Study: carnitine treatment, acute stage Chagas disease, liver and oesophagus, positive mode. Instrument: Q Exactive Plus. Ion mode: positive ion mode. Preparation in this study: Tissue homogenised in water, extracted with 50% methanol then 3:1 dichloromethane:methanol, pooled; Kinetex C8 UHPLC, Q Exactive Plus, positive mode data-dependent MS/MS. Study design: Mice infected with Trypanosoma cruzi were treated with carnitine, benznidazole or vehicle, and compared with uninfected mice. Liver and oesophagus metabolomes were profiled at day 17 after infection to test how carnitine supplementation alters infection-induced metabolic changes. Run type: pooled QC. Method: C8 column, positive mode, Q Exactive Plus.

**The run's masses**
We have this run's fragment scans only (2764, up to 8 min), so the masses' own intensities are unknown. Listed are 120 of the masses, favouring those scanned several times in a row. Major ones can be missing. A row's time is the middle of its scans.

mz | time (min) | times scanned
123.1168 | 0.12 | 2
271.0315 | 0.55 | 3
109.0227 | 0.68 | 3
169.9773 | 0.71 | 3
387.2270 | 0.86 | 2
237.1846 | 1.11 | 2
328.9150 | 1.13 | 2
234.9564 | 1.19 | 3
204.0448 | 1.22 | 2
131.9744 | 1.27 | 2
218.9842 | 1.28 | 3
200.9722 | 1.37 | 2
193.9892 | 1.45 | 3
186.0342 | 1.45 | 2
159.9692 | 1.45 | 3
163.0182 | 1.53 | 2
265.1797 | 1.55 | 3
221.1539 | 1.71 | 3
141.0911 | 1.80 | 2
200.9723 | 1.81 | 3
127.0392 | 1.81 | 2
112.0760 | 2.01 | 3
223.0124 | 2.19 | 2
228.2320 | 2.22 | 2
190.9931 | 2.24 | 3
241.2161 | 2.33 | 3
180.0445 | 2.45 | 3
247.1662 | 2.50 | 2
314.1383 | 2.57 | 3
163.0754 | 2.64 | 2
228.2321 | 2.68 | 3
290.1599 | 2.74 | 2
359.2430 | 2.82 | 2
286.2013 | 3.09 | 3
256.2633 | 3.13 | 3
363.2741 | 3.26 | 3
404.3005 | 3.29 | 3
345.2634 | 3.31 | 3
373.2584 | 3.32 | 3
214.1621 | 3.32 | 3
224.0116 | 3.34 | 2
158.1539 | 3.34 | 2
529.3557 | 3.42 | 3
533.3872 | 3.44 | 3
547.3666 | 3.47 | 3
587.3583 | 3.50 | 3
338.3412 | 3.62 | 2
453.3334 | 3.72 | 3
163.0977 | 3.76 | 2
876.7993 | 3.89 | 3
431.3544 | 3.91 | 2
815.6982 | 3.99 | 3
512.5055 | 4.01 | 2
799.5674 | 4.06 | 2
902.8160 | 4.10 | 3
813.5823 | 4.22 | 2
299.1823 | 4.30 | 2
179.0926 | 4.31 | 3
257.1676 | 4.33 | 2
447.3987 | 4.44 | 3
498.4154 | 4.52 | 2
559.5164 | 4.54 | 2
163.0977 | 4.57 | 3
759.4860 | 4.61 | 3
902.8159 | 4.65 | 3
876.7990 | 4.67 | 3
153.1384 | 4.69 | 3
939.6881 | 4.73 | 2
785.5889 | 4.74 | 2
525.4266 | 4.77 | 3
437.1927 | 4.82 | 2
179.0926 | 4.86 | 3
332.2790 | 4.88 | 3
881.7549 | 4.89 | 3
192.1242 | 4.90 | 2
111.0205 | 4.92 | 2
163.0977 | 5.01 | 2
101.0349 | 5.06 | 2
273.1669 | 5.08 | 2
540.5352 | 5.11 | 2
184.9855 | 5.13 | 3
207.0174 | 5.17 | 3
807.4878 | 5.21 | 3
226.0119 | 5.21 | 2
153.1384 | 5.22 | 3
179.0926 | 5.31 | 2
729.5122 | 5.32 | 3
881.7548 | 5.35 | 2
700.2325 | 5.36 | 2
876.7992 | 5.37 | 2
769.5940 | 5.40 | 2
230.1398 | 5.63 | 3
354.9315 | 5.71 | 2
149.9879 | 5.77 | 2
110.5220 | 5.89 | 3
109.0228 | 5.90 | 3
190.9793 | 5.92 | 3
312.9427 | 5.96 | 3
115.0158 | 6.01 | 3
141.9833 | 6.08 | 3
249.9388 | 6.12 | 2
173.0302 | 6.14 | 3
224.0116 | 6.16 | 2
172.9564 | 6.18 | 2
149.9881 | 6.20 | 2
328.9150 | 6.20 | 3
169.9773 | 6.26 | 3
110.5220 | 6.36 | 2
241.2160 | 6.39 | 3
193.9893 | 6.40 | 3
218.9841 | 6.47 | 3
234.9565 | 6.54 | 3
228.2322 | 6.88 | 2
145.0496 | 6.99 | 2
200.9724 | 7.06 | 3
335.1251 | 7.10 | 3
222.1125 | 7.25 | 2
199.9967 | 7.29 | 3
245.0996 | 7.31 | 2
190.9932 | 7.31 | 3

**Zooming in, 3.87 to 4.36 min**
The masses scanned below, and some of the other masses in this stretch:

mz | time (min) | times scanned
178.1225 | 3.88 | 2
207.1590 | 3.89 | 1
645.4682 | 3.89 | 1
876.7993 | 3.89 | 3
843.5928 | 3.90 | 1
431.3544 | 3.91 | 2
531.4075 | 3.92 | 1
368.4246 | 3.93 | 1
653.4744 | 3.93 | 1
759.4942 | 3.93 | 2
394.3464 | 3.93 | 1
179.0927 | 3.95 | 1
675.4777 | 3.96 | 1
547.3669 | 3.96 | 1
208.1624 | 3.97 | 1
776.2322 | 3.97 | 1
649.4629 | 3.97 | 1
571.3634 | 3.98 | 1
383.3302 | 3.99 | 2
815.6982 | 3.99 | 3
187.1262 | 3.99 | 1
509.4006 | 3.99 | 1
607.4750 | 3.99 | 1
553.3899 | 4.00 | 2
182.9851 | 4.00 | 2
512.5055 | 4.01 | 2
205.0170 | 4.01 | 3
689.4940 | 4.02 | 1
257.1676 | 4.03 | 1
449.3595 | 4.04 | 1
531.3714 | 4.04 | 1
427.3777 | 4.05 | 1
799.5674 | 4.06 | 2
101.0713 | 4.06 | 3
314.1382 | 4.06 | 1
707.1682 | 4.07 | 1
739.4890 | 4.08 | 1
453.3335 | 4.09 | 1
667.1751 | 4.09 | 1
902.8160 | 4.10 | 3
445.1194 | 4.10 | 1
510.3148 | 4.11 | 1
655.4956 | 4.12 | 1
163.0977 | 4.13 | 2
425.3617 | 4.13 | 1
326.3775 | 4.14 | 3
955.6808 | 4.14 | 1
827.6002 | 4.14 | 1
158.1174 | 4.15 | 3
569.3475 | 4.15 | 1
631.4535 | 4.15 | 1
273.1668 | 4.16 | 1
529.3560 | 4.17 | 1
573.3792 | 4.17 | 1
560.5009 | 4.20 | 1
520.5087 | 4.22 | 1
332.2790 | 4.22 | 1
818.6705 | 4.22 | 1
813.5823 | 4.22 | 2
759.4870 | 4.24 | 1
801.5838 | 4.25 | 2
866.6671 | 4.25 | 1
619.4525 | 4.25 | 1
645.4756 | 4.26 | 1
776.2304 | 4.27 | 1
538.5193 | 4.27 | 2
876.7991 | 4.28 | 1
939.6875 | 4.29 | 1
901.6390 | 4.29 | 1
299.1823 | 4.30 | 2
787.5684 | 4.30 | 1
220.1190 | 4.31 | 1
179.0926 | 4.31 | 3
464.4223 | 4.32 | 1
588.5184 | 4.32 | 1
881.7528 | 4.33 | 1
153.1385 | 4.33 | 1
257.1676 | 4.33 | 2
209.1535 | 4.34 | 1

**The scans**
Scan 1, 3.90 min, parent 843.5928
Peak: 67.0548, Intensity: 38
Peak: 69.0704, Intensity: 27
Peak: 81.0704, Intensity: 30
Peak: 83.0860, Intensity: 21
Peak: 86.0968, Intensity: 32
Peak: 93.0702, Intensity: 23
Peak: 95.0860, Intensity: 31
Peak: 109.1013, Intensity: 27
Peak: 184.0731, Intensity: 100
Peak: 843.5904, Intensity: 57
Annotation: Low-mass fragments fit 109.1013 C8H13+, 95.0860 C7H11+, 93.0702 C7H9+, 86.0968 C5H12N+, 83.0860 C6H11+, 81.0704 C6H9+, 69.0704 C5H9+, 67.0548 C5H7+.

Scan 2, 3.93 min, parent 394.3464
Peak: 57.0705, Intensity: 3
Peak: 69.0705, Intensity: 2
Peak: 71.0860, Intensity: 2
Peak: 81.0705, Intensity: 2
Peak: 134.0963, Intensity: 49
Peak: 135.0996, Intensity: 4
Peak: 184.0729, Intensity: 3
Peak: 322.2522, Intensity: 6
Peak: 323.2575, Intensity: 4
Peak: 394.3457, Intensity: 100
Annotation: Tentatively DODPA, CC(C)(C)CC(C)(C)c1ccc(Nc2ccc(C(C)(C)CC(C)(C)C)cc2)cc1 (C28H43N, [M+H]+). (p = 0.68).
Assigned peaks:
- m/z 394.3457 C28H44N+ (precursor)
- m/z 322.2522 C23H32N+
- m/z 134.0963 C9H12N+
- m/z 81.0705 C6H9+
- m/z 57.0705 C4H9+
Ranked candidates for C28H43N [M+H]+:
- 0.68 DODPA, CC(C)(C)CC(C)(C)c1ccc(Nc2ccc(C(C)(C)CC(C)(C)C)cc2)cc1
- 0.12 CCCCCC(C)(C)c1ccc(Nc2ccc(C(C)(C)CCCCC)cc2)cc1
- 0.04 CCC(C)(C)C(C)(C)c1ccc(Nc2ccc(C(C)(C)C(C)(C)CC)cc2)cc1
- 0.16 something else

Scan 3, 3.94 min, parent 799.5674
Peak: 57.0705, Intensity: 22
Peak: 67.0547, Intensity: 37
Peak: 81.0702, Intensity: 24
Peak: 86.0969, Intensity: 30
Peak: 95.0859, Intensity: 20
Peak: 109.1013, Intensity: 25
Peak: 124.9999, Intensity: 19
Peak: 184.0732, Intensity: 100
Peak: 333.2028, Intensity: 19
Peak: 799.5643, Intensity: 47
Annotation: Low-mass fragments fit 109.1013 C8H13+, 95.0859 C7H11+, 86.0969 C5H12N+, 81.0702 C6H9+, 67.0547 C5H7+, 57.0705 C4H9+.

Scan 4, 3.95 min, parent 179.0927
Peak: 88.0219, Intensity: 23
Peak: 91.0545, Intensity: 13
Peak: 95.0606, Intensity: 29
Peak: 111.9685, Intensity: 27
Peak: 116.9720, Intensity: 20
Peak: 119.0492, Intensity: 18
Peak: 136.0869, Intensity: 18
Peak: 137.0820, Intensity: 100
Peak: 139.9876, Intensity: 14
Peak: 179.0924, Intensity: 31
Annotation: C8H11N4O+; most likely C8H10N4O as [M+H]+. No structure assigned. (p = 0.80).
Assigned peaks:
- m/z 179.0924 C8H11N4O+ (precursor)
- m/z 137.0820 C6H9N4+
- m/z 136.0869 C7H10N3+
- m/z 95.0606 C5H7N2+

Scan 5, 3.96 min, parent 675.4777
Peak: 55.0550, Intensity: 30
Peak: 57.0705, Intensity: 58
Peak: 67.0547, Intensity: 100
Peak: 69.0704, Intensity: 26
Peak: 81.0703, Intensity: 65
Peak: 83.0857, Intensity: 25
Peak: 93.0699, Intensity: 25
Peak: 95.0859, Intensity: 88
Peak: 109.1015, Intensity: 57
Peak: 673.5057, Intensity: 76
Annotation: Low-mass fragments fit 109.1015 C8H13+, 95.0859 C7H11+, 93.0699 C7H9+, 83.0857 C6H11+, 81.0703 C6H9+, 69.0704 C5H9+, 67.0547 C5H7+, 57.0705 C4H9+, 55.0550 C4H7+.

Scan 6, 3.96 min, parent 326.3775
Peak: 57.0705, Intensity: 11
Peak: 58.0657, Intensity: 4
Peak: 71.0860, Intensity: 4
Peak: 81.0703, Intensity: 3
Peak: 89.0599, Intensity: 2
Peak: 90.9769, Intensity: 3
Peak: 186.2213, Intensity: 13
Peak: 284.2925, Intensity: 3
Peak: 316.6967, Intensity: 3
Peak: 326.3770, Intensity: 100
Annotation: [M]+ of C22H48N; probably Didecyl-dimethylammonium, CCCCCCCCCC[N+](C)(C)CCCCCCCCCC or a near isomer. (p = 0.89). Class: Organonitrogen compounds.
Assigned peaks:
- m/z 326.3770 C22H48N+ (precursor)
- m/z 186.2213 C12H28N+
- m/z 71.0860 C5H11+
- m/z 58.0657 C3H8N+
- m/z 57.0705 C4H9+

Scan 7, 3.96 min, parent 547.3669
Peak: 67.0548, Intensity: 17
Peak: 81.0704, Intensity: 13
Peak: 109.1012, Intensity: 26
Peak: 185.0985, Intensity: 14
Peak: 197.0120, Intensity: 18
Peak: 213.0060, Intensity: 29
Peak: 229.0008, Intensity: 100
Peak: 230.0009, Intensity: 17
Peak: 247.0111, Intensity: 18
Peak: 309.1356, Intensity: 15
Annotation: Low-mass fragments fit 109.1012 C8H13+, 81.0704 C6H9+, 67.0548 C5H7+.

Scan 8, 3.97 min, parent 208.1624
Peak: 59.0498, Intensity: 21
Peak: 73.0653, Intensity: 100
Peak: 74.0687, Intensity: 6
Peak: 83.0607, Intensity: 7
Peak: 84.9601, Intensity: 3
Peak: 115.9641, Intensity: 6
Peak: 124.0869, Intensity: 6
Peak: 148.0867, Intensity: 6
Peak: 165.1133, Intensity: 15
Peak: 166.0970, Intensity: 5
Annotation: C10H23O4+; most likely C10H22O4 as [M+H]+. No structure assigned. The selected precursor is its M+1 isotope peak. (p = 0.91)

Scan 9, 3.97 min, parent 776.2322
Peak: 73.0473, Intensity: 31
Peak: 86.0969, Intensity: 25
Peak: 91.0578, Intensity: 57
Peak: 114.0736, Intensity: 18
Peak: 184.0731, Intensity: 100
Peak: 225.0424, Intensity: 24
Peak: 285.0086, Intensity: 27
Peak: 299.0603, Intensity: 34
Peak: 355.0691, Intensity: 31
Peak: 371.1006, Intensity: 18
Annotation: Likely siloxane background ion. (p = 0.95)

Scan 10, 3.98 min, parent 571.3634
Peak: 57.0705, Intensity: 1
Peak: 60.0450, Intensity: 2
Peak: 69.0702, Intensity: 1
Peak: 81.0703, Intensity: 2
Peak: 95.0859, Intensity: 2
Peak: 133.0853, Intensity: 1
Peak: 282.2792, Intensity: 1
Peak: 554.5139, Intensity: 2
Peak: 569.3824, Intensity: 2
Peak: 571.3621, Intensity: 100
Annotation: Low-mass fragments fit 95.0859 C7H11+, 81.0703 C6H9+, 69.0702 C5H9+, 60.0450 C2H6NO+, 57.0705 C4H9+.

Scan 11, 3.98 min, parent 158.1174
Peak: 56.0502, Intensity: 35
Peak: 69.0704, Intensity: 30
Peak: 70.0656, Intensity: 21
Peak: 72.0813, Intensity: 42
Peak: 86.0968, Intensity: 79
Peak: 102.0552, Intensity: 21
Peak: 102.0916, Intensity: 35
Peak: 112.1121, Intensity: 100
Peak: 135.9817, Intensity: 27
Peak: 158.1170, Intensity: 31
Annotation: C8H16NO2+; most likely C8H15NO2 as [M+H]+. No structure assigned. (p = 0.83).
Assigned peaks:
- m/z 158.1170 C8H16NO2+ (precursor)
- m/z 112.1121 C7H14N+
- m/z 102.0916 C5H12NO+
- m/z 102.0552 C4H8NO2+
- m/z 86.0968 C5H12N+
- m/z 72.0813 C4H10N+
- m/z 70.0656 C4H8N+
- m/z 69.0704 C5H9+
- m/z 56.0502 C3H6N+
Ranked candidates for C8H15NO2 [M+H]+:
- 0.12 2-(ethenylamino)-4-methylpentanoic acid, C=CNC(CC(C)C)C(=O)O
- 0.04 2-methyl-4-(2-methylpropyl)-1,3-oxazolidin-5-one, CC(C)CC1NC(C)OC1=O
- 0.84 something else

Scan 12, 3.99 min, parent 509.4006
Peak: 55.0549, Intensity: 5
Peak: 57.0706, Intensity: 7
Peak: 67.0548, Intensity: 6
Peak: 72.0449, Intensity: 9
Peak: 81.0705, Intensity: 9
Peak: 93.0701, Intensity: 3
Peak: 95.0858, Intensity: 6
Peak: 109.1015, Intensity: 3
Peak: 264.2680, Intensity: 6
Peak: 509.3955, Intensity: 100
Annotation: Low-mass fragments fit 109.1015 C8H13+, 95.0858 C7H11+, 93.0701 C7H9+, 81.0705 C6H9+, 72.0449 C3H6NO+, 67.0548 C5H7+, 57.0706 C4H9+, 55.0549 C4H7+.

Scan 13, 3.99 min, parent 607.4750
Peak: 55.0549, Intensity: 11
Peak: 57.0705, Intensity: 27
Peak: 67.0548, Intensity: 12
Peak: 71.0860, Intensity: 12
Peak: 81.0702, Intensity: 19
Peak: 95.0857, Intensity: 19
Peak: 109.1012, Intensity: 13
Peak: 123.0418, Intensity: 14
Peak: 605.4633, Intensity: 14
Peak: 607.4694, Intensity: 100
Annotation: Low-mass fragments fit 109.1012 C8H13+, 95.0857 C7H11+, 81.0702 C6H9+, 71.0860 C5H11+, 67.0548 C5H7+, 57.0705 C4H9+, 55.0549 C4H7+.

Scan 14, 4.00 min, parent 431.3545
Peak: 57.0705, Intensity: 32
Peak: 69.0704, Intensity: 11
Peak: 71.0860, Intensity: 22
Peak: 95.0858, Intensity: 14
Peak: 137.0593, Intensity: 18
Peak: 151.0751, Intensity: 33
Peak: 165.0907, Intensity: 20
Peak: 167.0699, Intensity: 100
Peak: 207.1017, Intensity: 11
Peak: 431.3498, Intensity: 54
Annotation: C28H47O3+; most likely C28H46O3 as [M+H]+. No structure assigned. (p = 0.74).
Assigned peaks:
- m/z 431.3498 C28H47O3+ (precursor)
- m/z 207.1017 C12H15O3+
- m/z 167.0699 C9H11O3+
- m/z 165.0907 C10H13O2+
- m/z 151.0751 C9H11O2+
- m/z 137.0593 C8H9O2+
- m/z 95.0858 C7H11+
- m/z 71.0860 C5H11+
- m/z 69.0704 C5H9+
- m/z 57.0705 C4H9+
Ranked candidates for C28H46O3 [M+H]+:
- 0.25 CC(=CCC1=C(O)C(C)=C(C)C(=O)C1=O)CCCC(C)CCCC(C)CCCC(C)C
- 0.19 CC1=C(C)C2=C(CCC(C)(CCCC(C)CCCC(C)CCCC(C)C)O2)C(=O)C1=O
- 0.03 2-hexadecyl-2,7,8-trimethyl-3,4-dihydrochromene-5,6-dione, CCCCCCCCCCCCCCCCC1(C)CCC2=C(O1)C(C)=C(C)C(=O)C2=O
- 0.53 something else

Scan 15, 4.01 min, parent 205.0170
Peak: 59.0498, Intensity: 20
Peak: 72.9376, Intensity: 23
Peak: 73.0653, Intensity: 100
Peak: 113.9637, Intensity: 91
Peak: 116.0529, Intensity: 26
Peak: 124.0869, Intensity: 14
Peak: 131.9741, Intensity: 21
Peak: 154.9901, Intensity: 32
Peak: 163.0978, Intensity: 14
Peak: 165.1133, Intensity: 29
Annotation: Probably not a sample metabolite as such: iron adduct ion, FeC7H9N4+. (p = 0.61)

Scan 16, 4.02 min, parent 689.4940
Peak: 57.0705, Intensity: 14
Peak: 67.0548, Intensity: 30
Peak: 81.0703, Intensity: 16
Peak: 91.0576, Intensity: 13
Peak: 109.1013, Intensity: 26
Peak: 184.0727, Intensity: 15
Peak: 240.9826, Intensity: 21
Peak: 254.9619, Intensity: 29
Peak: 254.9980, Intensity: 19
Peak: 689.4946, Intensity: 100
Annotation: Low-mass fragments fit 109.1013 C8H13+, 81.0703 C6H9+, 67.0548 C5H7+, 57.0705 C4H9+.

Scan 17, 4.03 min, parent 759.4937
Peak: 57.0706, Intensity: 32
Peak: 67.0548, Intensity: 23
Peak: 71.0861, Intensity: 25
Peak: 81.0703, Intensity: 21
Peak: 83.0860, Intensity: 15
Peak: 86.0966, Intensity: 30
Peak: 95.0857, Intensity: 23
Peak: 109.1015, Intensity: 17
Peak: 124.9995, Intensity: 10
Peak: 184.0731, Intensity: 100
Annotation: Tentative formulas, best first: C46H67N2O7+ 0.10. Low-mass fragments fit 109.1015 C8H13+, 95.0857 C7H11+, 86.0966 C5H12N+, 83.0860 C6H11+, 81.0703 C6H9+, 71.0861 C5H11+, 67.0548 C5H7+, 57.0706 C4H9+.

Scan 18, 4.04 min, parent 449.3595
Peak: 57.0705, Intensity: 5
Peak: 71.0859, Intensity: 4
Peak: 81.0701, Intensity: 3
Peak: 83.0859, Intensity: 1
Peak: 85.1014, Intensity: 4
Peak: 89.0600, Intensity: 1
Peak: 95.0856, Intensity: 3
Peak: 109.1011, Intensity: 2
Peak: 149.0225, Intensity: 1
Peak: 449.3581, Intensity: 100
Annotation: Best ion formula, uncertain: C26H50NaO4+. (p = 0.51).
Assigned peaks:
- m/z 449.3581 C26H50NaO4+ (precursor)
- m/z 109.1011 C8H13+
- m/z 95.0856 C7H11+
- m/z 85.1014 C6H13+
- m/z 83.0859 C6H11+
- m/z 81.0701 C6H9+
- m/z 71.0859 C5H11+
- m/z 57.0705 C4H9+
Ranked candidates for C26H50O4 [M+Na]+:
- 0.11 2-decanoyloxyhexyl decanoate, CCCCCCCCCC(=O)OCC(CCCC)OC(=O)CCCCCCCCC
- 0.05 2-hydroxy myristic acid-C12:0, CCCCCCCCCCCC(=O)OC(CCCCCCCCCCC)CC(=O)O
- 0.04 2-dodecanoyloxyethyl dodecanoate, CCCCCCCCCCCC(=O)OCCOC(=O)CCCCCCCCCCC
- 0.80 something else

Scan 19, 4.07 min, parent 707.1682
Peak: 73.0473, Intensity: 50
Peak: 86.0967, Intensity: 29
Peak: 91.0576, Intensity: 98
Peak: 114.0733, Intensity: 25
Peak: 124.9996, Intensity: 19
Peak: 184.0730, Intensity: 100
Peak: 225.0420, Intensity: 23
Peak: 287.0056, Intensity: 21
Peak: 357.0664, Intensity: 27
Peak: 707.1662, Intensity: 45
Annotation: Low-mass fragments fit 86.0967 C5H12N+.

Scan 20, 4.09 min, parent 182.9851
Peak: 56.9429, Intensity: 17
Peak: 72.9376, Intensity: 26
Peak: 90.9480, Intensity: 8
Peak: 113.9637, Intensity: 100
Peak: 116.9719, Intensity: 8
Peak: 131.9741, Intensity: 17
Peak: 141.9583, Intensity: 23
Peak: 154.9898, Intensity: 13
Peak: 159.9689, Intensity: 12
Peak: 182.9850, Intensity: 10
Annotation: Likely inorganic or metal-containing ion. (p = 0.80)

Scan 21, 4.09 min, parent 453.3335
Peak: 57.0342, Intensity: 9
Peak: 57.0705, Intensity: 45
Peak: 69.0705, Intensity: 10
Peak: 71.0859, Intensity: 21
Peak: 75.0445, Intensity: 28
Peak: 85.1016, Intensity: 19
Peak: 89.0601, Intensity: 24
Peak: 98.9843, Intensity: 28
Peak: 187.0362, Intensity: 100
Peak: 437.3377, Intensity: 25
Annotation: Best ion formula, uncertain: C23H50O6P+. (p = 0.59).
Assigned peaks:
- m/z 187.0362 C4H12O6P+
- m/z 98.9843 H4O4P+
- m/z 85.1016 C6H13+
- m/z 75.0445 C3H7O2+
- m/z 71.0859 C5H11+
- m/z 69.0705 C5H9+
- m/z 57.0705 C4H9+
- m/z 57.0342 C3H5O+

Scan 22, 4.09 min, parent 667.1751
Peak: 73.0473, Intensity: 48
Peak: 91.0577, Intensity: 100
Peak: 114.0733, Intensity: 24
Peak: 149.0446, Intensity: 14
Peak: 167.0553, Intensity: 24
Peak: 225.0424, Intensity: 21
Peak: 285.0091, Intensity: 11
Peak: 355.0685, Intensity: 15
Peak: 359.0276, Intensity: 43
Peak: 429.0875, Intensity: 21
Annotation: Likely siloxane background ion. (p = 0.95)

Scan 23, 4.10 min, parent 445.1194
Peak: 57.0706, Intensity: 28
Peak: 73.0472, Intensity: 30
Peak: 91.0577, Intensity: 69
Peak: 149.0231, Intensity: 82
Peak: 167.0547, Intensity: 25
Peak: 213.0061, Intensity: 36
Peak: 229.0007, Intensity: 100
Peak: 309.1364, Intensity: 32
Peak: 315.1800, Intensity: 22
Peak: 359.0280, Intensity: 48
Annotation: Low-mass fragments fit 57.0706 C4H9+.

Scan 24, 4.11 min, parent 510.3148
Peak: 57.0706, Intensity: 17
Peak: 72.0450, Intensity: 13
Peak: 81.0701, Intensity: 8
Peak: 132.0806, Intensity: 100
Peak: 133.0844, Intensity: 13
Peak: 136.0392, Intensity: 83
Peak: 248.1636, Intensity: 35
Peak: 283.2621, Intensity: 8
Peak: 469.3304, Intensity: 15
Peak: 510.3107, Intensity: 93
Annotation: Low-mass fragments fit 132.0806 C9H10N+, 81.0701 C6H9+, 72.0450 C3H6NO+, 57.0706 C4H9+.

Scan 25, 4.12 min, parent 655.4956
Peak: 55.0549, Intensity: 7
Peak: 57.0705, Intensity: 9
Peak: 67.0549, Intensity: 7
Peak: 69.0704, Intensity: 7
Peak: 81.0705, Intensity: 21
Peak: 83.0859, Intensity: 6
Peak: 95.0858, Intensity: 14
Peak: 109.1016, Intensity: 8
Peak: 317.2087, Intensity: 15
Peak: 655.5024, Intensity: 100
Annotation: Low-mass fragments fit 109.1016 C8H13+, 95.0858 C7H11+, 83.0859 C6H11+, 81.0705 C6H9+, 69.0704 C5H9+, 67.0549 C5H7+, 57.0705 C4H9+, 55.0549 C4H7+.

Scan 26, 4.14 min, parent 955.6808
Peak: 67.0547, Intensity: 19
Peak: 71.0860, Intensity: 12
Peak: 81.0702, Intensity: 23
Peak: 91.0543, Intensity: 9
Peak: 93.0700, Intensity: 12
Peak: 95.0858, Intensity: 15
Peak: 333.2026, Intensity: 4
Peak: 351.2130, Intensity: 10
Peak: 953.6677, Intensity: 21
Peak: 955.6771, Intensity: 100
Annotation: Low-mass fragments fit 95.0858 C7H11+, 93.0700 C7H9+, 91.0543 C7H7+, 81.0702 C6H9+, 71.0860 C5H11+, 67.0547 C5H7+. Often a marker: 91.0543 (benzyl or tropylium); isomers are possible.

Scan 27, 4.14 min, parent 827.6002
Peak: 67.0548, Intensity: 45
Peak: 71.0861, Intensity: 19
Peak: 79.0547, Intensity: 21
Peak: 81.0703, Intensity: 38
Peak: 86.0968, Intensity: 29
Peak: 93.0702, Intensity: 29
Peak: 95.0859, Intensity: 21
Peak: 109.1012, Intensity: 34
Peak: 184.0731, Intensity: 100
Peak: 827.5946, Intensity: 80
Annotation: Low-mass fragments fit 109.1012 C8H13+, 95.0859 C7H11+, 93.0702 C7H9+, 86.0968 C5H12N+, 81.0703 C6H9+, 79.0547 C6H7+, 71.0861 C5H11+, 67.0548 C5H7+.

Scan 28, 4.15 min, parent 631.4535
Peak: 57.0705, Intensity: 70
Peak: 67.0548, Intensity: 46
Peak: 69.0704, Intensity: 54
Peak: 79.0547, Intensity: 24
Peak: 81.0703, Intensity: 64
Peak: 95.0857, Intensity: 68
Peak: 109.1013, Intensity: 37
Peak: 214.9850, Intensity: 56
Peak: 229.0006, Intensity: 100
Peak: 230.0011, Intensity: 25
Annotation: Low-mass fragments fit 109.1013 C8H13+, 95.0857 C7H11+, 81.0703 C6H9+, 79.0547 C6H7+, 69.0704 C5H9+, 67.0548 C5H7+, 57.0705 C4H9+.

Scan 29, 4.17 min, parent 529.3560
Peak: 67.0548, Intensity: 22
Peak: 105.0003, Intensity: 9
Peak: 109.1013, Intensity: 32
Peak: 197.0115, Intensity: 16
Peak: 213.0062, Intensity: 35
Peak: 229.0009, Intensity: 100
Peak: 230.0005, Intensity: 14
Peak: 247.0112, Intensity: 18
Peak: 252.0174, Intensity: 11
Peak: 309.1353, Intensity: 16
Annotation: Low-mass fragments fit 109.1013 C8H13+, 67.0548 C5H7+.

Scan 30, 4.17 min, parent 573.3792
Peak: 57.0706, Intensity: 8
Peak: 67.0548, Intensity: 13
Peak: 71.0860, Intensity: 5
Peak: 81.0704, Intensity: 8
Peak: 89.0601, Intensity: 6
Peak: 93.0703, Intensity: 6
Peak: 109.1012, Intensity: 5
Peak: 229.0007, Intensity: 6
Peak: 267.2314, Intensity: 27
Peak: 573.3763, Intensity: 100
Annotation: Best ion formula, uncertain: C34H53O7+. (p = 0.79).
Assigned peaks:
- m/z 573.3763 C34H53O7+ (precursor)
- m/z 267.2314 C17H31O2+
- m/z 109.1012 C8H13+
- m/z 93.0703 C7H9+
- m/z 81.0704 C6H9+
- m/z 71.0860 C5H11+
- m/z 67.0548 C5H7+
- m/z 57.0706 C4H9+

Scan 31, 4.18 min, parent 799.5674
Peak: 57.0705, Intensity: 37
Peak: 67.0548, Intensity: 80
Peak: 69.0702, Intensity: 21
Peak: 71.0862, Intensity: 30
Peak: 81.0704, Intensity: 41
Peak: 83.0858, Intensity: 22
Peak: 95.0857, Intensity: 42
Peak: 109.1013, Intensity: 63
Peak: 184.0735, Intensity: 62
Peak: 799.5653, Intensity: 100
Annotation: Low-mass fragments fit 109.1013 C8H13+, 95.0857 C7H11+, 83.0858 C6H11+, 81.0704 C6H9+, 71.0862 C5H11+, 69.0702 C5H9+, 67.0548 C5H7+, 57.0705 C4H9+.

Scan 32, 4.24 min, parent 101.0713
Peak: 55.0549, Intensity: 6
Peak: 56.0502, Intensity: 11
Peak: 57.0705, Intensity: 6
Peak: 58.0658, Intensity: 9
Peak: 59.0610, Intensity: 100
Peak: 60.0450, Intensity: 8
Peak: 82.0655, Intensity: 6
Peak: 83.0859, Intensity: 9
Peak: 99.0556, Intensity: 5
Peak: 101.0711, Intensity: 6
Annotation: C4H9N2O+; most likely C4H8N2O as [M+H]+. No structure assigned. (p = 0.81).
Assigned peaks:
- m/z 101.0711 C4H9N2O+ (precursor)
- m/z 60.0450 C2H6NO+
- m/z 59.0610 C2H7N2+
- m/z 58.0658 C3H8N+
- m/z 56.0502 C3H6N+

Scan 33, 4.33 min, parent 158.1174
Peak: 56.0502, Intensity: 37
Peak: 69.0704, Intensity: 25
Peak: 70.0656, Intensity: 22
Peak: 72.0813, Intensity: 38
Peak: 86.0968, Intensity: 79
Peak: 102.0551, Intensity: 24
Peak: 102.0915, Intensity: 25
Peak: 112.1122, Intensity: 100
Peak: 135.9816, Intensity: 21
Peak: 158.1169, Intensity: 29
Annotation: C8H16NO2+; most likely C8H15NO2 as [M+H]+. No structure assigned. (p = 0.84).
Assigned peaks:
- m/z 158.1169 C8H16NO2+ (precursor)
- m/z 112.1122 C7H14N+
- m/z 102.0915 C5H12NO+
- m/z 102.0551 C4H8NO2+
- m/z 86.0968 C5H12N+
- m/z 72.0813 C4H10N+
- m/z 70.0656 C4H8N+
- m/z 69.0704 C5H9+
- m/z 56.0502 C3H6N+
Ranked candidates for C8H15NO2 [M+H]+:
- 0.12 2-(ethenylamino)-4-methylpentanoic acid, C=CNC(CC(C)C)C(=O)O
- 0.04 2-methyl-4-(2-methylpropyl)-1,3-oxazolidin-5-one, CC(C)CC1NC(C)OC1=O
- 0.84 something else

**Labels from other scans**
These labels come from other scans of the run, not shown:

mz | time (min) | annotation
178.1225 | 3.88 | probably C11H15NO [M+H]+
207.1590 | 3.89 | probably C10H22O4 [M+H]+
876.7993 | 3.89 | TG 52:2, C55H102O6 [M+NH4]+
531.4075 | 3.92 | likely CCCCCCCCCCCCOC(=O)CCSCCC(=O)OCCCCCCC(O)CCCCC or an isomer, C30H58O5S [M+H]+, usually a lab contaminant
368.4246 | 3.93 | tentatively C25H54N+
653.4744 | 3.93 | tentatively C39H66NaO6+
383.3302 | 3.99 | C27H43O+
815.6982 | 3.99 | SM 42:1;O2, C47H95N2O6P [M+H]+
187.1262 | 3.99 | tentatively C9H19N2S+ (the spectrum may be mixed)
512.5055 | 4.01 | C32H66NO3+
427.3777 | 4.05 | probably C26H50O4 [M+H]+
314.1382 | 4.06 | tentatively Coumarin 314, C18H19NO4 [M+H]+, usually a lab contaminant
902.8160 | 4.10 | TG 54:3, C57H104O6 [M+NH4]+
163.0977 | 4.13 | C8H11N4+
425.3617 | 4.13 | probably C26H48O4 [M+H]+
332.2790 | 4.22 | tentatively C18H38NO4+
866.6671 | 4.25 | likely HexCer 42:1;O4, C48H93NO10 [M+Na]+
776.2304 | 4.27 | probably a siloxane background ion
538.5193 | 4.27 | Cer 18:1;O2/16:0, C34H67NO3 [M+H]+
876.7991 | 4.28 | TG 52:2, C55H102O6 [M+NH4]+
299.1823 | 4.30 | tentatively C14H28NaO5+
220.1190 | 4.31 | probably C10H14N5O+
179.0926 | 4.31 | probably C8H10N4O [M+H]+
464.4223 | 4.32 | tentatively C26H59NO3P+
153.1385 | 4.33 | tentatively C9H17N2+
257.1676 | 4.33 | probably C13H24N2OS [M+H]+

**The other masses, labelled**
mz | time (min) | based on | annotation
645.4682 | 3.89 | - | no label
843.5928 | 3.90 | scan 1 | no label
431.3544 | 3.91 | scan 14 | probably C28H46O3 [M+H]+
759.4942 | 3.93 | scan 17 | no label
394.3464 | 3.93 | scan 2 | tentatively DODPA, C28H43N [M+H]+, usually a lab contaminant
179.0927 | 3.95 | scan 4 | probably C8H10N4O [M+H]+
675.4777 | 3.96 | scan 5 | no label
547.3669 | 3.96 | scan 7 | no label
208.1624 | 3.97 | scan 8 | perhaps an isotope peak of C10H23O4+
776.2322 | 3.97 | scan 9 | probably a siloxane background ion
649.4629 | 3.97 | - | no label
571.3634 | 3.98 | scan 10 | no label
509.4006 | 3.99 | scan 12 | no label
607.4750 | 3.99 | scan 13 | no label
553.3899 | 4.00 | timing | probably [M+Na]+ of the molecule that gives 531.4075 (likely CCCCCCCCCCCCOC(=O)CCSCCC(=O)OCCCCCCC(O)CCCCC or an isomer), usually a lab contaminant
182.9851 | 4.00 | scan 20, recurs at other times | probably an inorganic or metal-containing ion (perhaps background, or a peak's tail)
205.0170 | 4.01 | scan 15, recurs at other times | probably an iron adduct ion (perhaps background, or a peak's tail)
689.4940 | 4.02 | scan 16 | no label
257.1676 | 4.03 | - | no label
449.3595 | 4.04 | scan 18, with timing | probably [M+Na]+ of the molecule that gives 427.3777 (C26H50O4)
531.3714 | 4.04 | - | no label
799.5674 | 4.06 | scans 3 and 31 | no label
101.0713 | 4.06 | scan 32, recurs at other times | probably C4H8N2O [M+H]+ (perhaps background, or a peak's tail)
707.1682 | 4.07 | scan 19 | no label
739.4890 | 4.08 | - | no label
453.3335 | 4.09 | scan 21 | tentatively C23H50O6P+
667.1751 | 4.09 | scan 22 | probably a siloxane background ion
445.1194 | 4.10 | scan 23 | no label
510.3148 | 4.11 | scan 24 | no label
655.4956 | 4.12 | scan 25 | no label
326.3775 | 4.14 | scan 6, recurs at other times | likely Didecyl-dimethylammonium or an isomer, C22H48N [M]+, usually a lab contaminant (perhaps background, or a peak's tail)
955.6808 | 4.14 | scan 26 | no label
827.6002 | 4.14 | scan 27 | no label
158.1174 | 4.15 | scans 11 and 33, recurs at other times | probably C8H15NO2 [M+H]+ (perhaps background, or a peak's tail)
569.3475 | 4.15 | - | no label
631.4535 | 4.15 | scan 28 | no label
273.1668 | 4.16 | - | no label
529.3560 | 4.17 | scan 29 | no label
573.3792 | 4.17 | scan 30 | tentatively C34H53O7+
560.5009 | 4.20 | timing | probably [M+Na]+ of the molecule that gives 538.5193 (Cer 18:1;O2/16:0)
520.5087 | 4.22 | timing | probably [M+H-H2O]+ of the molecule that gives 538.5193 (Cer 18:1;O2/16:0)
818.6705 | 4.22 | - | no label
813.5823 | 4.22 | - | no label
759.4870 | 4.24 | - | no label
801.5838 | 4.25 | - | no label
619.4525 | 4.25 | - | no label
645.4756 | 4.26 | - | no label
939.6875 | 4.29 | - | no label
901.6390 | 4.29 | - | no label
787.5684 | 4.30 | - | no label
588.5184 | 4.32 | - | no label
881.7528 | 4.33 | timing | probably [M+Na]+ of the molecule that gives 876.7991 (TG 52:2)
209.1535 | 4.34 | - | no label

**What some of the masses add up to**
- At 3.92 min, 2 masses probably come from one molecule, likely CCCCCCCCCCCCOC(=O)CCSCCC(=O)OCCCCCCC(O)CCCCC or an isomer (C30H58O5S), usually a lab contaminant: 531.4075 [M+H]+ and 553.3899 [M+Na]+.
- At 4.05 min, 2 masses probably come from one molecule, C26H50O4: 427.3777 [M+H]+ and 449.3595 [M+Na]+.
- At 4.27 min, 3 masses probably come from one molecule, Cer 18:1;O2/16:0 (C34H67NO3): 538.5193 [M+H]+, 560.5009 [M+Na]+ and 520.5087 [M+H-H2O]+.
- At 4.28 min, 2 masses probably come from one molecule, TG 52:2 (C55H102O6): 876.7991 [M+NH4]+ and 881.7528 [M+Na]+.